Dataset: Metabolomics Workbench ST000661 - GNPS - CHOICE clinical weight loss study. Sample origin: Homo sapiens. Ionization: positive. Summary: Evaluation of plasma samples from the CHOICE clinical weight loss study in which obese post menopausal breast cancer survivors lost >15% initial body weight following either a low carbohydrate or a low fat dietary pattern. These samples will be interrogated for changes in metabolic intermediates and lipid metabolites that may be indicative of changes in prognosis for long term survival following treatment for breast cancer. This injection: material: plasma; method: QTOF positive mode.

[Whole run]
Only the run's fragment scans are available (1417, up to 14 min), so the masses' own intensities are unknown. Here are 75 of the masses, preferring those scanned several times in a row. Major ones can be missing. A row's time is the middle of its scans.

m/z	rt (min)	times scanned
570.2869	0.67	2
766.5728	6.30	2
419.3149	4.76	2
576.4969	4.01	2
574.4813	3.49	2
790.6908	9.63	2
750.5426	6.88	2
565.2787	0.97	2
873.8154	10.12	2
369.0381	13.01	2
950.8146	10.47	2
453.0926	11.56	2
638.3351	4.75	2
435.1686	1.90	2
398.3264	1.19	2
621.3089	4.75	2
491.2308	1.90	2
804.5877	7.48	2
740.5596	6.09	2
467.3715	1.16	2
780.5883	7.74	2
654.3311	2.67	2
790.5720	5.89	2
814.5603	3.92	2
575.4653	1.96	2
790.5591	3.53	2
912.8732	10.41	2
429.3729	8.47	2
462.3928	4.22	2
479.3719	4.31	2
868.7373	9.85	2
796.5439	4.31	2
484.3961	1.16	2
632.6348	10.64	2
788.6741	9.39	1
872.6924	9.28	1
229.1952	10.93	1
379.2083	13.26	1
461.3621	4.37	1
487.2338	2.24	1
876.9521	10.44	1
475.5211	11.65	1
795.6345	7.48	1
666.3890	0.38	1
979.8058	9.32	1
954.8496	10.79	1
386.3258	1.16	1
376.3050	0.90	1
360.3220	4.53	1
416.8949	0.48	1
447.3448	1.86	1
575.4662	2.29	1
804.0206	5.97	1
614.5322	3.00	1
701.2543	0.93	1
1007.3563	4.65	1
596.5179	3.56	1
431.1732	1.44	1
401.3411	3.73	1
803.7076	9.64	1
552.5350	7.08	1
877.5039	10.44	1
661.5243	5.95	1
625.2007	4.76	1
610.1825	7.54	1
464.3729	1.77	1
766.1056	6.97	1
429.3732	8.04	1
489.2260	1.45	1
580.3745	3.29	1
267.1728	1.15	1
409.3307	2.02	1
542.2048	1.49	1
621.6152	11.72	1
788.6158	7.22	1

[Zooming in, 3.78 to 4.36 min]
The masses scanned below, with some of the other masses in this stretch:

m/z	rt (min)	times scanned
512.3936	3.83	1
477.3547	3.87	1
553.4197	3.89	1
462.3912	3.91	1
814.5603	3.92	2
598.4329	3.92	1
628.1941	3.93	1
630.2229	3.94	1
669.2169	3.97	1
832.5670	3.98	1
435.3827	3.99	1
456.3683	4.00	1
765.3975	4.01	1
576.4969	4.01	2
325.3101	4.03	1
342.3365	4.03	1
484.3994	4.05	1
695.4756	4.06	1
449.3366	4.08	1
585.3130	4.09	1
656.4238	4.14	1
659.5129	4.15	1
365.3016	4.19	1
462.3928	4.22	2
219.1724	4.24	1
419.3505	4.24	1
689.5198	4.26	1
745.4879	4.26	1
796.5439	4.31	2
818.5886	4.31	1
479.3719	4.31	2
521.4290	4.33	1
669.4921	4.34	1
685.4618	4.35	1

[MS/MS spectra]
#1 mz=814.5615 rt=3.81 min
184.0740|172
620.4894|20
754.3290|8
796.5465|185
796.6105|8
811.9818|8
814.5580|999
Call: Tentative composition C44H81NO10P+. Confidence 0.83. Likely class: Glycerophospholipids.

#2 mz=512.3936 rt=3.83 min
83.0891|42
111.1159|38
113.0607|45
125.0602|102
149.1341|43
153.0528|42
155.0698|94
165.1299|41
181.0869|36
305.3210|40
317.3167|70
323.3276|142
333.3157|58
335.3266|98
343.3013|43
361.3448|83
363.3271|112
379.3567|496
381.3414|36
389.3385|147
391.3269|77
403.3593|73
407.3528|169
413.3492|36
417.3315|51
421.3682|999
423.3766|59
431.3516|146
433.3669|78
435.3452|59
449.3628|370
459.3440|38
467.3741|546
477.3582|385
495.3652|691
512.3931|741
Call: Mass differences fit H2O + NH3 to 477.3582, CH3NO to 467.3741. C29H54NO6+; most likely C29H50O6 as [M+NH4]+. No structure assigned. Confidence 0.88.

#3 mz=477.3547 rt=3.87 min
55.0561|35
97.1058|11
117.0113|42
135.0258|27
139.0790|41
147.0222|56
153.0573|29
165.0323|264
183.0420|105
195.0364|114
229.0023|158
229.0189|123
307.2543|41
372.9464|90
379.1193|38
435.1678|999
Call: Tentative composition C29H49O5+. A better scan would help confirm this.

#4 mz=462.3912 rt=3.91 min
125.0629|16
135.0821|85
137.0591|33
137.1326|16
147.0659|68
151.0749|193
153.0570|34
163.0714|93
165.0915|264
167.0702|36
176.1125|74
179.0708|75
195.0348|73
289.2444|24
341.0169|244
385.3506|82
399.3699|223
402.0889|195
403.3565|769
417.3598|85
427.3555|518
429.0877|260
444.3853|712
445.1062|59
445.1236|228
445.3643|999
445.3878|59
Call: Mass differences fit NH3 to 445.3643, H2O + NH3 to 427.3555. Tentative composition C29H52NO3+. A better scan would help confirm this. Confidence 0.88.

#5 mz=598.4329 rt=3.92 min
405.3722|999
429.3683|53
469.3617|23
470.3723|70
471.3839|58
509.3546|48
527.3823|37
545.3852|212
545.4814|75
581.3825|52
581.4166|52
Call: C33H60NO8+; most likely C33H56O8 as [M+NH4]+. No structure assigned. Confidence 0.93.
Possible structures for C33H56O8 [M+NH4]+ (probability): 0.21 CCCCCCCCCCCCCCCCCCCCCc1cc(O)cc(OC2OC(C(=O)O)C(O)C(O)C2O)c1 (in silico); 0.79 not listed

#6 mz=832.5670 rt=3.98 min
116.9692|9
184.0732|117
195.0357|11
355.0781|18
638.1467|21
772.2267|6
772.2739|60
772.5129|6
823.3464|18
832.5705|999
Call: Tentative composition C44H83NO11P+. Confidence 0.63.
Possible structures for C44H82NO11P [M+H]+ (probability): 0.22 p-isopgf2-pc, CCCCCCCCCCCCCCCC(=O)OCC(COP(=O)([O-])OCC[N+](C)(C)C)OC(=O)CCCC=CCC1C(O)CC(O)C1C=CC(O)CCCCC; 0.78 not listed

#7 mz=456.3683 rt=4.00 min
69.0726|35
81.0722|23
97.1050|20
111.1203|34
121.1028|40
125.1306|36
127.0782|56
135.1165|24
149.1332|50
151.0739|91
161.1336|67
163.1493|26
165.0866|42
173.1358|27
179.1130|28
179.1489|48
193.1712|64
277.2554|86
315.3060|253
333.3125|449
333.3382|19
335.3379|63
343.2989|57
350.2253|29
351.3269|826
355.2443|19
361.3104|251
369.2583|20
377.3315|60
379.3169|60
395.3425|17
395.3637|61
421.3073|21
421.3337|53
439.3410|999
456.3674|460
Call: Mass differences fit NH3 to 439.3410. Tentative composition C26H50NO5+. This ion alone may not settle the call. Confidence 0.58.

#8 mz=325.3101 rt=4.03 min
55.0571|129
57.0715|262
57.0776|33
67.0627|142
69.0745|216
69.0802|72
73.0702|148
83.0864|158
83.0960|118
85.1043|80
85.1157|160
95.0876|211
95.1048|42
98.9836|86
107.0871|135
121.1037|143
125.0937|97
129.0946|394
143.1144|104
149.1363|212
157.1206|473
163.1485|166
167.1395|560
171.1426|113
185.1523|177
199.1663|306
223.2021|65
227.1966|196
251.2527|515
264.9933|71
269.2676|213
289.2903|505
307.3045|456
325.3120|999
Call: Mass differences fit 2 H2O to 289.2903. Tentative composition C21H41O2+. Much of the strong signal is not assigned to this ion.

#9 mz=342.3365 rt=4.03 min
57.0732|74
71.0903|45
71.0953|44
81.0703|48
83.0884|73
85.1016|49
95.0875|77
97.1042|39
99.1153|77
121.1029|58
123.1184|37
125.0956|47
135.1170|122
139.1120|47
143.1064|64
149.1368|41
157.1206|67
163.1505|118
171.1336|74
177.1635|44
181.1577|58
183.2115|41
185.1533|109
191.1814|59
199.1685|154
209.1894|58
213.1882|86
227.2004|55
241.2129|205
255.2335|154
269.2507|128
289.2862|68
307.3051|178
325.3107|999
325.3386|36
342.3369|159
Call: Mass differences fit NH3 to 325.3107. The ion is C21H44NO2+. A better scan would help confirm this. Confidence 0.95.

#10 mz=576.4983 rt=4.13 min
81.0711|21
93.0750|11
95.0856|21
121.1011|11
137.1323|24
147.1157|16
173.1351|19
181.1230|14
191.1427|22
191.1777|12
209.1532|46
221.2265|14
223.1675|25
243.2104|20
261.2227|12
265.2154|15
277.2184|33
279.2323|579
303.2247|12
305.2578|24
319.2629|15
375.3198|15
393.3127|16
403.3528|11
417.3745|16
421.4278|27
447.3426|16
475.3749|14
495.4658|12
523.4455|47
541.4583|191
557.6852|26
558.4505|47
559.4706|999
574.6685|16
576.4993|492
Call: C36H66NO4+; most likely C36H62O4 as [M+NH4]+. No structure assigned. Confidence 0.97. Likely class: Fatty Acyls.

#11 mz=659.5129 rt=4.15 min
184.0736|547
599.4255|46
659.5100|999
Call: Tentatively the lipid SM 31:2;O2 (C36H71N2O6P, [M+H]+). A better scan would help confirm this. Confidence 0.70.

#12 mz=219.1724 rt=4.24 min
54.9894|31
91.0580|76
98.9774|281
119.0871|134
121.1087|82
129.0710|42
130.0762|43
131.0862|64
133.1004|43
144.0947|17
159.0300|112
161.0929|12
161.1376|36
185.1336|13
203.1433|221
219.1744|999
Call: Fragments with one fitting formula: 133.1004 C10H13+. No formula scored well. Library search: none.

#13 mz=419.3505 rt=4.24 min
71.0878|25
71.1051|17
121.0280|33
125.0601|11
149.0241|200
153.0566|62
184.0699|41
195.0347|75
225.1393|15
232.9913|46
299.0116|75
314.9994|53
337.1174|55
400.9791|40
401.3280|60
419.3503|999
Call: Tentative composition C27H47O3+.

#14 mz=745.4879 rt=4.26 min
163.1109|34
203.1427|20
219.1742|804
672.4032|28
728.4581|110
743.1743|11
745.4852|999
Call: Tentatively CC(C)(C)c1cc(Cn2c(=O)n(Cc3cc(C(C)(C)C)c(O)c(C(C)(C)C)c3)c(=O)n(Cc3cc(C(C)(C)C)c(O)c(C(C)(C)C)c3)c2=O)ccc1O (C44H61N3O6, [M+NH4]+). Confidence 0.67. Likely class: Benzene and substituted derivatives.
Possible structures for C44H61N3O6 [M+NH4]+ (probability): 0.67 CC(C)(C)c1cc(Cn2c(=O)n(Cc3cc(C(C)(C)C)c(O)c(C(C)(C)C)c3)c(=O)n(Cc3cc(C(C)(C)C)c(O)c(C(C)(C)C)c3)c2=O)ccc1O; 0.33 not listed

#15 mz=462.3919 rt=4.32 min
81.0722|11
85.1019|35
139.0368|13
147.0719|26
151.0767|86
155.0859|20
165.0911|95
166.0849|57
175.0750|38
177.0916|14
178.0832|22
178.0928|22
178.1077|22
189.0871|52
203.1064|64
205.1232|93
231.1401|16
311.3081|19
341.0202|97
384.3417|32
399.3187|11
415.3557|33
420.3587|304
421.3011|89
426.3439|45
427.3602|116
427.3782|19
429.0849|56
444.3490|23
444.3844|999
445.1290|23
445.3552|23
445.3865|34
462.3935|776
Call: The ion is C29H52NO3+. Confidence 0.94.

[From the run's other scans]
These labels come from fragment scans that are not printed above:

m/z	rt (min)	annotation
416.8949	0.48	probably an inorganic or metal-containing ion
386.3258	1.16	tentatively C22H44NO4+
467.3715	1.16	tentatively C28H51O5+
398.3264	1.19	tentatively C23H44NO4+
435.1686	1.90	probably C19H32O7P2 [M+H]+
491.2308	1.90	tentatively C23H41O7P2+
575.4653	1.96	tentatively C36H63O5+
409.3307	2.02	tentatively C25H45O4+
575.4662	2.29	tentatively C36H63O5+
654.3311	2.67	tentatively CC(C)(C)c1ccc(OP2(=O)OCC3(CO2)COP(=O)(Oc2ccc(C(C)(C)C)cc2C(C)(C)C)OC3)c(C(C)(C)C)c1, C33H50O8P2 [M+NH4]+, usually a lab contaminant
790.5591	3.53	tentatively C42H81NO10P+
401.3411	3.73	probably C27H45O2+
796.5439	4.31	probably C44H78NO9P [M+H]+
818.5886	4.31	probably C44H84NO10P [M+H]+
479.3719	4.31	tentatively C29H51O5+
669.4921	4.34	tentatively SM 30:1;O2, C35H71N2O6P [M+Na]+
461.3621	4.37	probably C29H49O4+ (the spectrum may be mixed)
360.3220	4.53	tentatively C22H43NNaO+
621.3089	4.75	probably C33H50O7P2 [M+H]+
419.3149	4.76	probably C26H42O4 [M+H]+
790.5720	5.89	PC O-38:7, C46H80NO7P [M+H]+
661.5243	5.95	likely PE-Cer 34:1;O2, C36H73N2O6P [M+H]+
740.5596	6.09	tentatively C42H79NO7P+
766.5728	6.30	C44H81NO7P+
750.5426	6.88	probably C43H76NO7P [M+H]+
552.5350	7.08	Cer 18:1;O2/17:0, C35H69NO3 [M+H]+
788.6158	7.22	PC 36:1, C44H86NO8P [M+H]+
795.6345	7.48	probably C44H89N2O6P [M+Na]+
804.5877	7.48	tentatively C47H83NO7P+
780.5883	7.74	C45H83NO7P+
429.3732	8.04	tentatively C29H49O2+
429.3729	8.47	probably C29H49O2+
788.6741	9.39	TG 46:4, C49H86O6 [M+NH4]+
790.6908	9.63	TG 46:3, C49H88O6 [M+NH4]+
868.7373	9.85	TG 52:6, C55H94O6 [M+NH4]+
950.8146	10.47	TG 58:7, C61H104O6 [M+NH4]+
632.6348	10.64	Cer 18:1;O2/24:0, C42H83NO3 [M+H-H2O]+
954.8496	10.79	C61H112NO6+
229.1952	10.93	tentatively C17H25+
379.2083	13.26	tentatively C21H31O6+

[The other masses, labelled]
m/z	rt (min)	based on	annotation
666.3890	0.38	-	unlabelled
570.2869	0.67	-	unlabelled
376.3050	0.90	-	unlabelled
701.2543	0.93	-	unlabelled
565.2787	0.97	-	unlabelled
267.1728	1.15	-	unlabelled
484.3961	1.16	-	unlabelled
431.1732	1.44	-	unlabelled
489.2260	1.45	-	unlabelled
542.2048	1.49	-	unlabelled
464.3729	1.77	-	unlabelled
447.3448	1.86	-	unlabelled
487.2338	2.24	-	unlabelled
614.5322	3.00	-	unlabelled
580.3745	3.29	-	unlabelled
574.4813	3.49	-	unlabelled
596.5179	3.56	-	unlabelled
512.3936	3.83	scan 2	probably C29H50O6 [M+NH4]+
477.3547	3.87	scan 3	tentatively C29H49O5+
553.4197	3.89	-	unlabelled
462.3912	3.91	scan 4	tentatively C29H52NO3+
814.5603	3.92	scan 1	tentatively C44H81NO10P+
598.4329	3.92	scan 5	probably C33H56O8 [M+NH4]+
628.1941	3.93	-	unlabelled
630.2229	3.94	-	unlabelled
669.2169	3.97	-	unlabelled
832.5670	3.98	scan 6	tentatively C44H83NO11P+
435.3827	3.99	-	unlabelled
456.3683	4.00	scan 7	tentatively C26H50NO5+
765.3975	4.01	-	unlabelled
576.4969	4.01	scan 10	probably C36H62O4 [M+NH4]+
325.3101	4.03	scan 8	tentatively C21H41O2+ (the spectrum may be mixed)
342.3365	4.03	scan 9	probably C21H44NO2+
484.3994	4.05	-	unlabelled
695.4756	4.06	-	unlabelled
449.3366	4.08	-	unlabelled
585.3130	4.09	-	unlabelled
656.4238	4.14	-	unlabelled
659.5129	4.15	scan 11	tentatively SM 31:2;O2, C36H71N2O6P [M+H]+
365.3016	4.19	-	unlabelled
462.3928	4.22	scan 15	C29H52NO3+
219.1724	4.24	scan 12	unlabelled
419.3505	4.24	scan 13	tentatively C27H47O3+
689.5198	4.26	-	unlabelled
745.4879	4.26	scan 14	tentatively CC(C)(C)c1cc(Cn2c(=O)n(Cc3cc(C(C)(C)C)c(O)c(C(C)(C)C)c3)c(=O)n(Cc3cc(C(C)(C)C)c(O)c(C(C)(C)C)c3)c2=O)ccc1O, C44H61N3O6 [M+NH4]+, usually a lab contaminant
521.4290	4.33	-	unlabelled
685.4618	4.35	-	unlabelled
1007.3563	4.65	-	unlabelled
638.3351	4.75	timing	probably [M+NH4]+ of the molecule that gives 621.3089 (C33H50O7P2)
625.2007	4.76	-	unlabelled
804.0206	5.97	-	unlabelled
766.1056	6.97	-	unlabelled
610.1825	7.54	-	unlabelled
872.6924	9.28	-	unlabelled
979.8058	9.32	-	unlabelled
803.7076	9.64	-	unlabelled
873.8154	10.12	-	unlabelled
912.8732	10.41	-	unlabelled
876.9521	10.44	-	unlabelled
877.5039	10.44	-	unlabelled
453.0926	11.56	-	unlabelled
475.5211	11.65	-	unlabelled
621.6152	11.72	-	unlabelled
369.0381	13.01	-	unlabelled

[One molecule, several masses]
- At 4.75 min, 2 masses probably come from one molecule, C33H50O7P2: 621.3089 [M+H]+ and 638.3351 [M+NH4]+.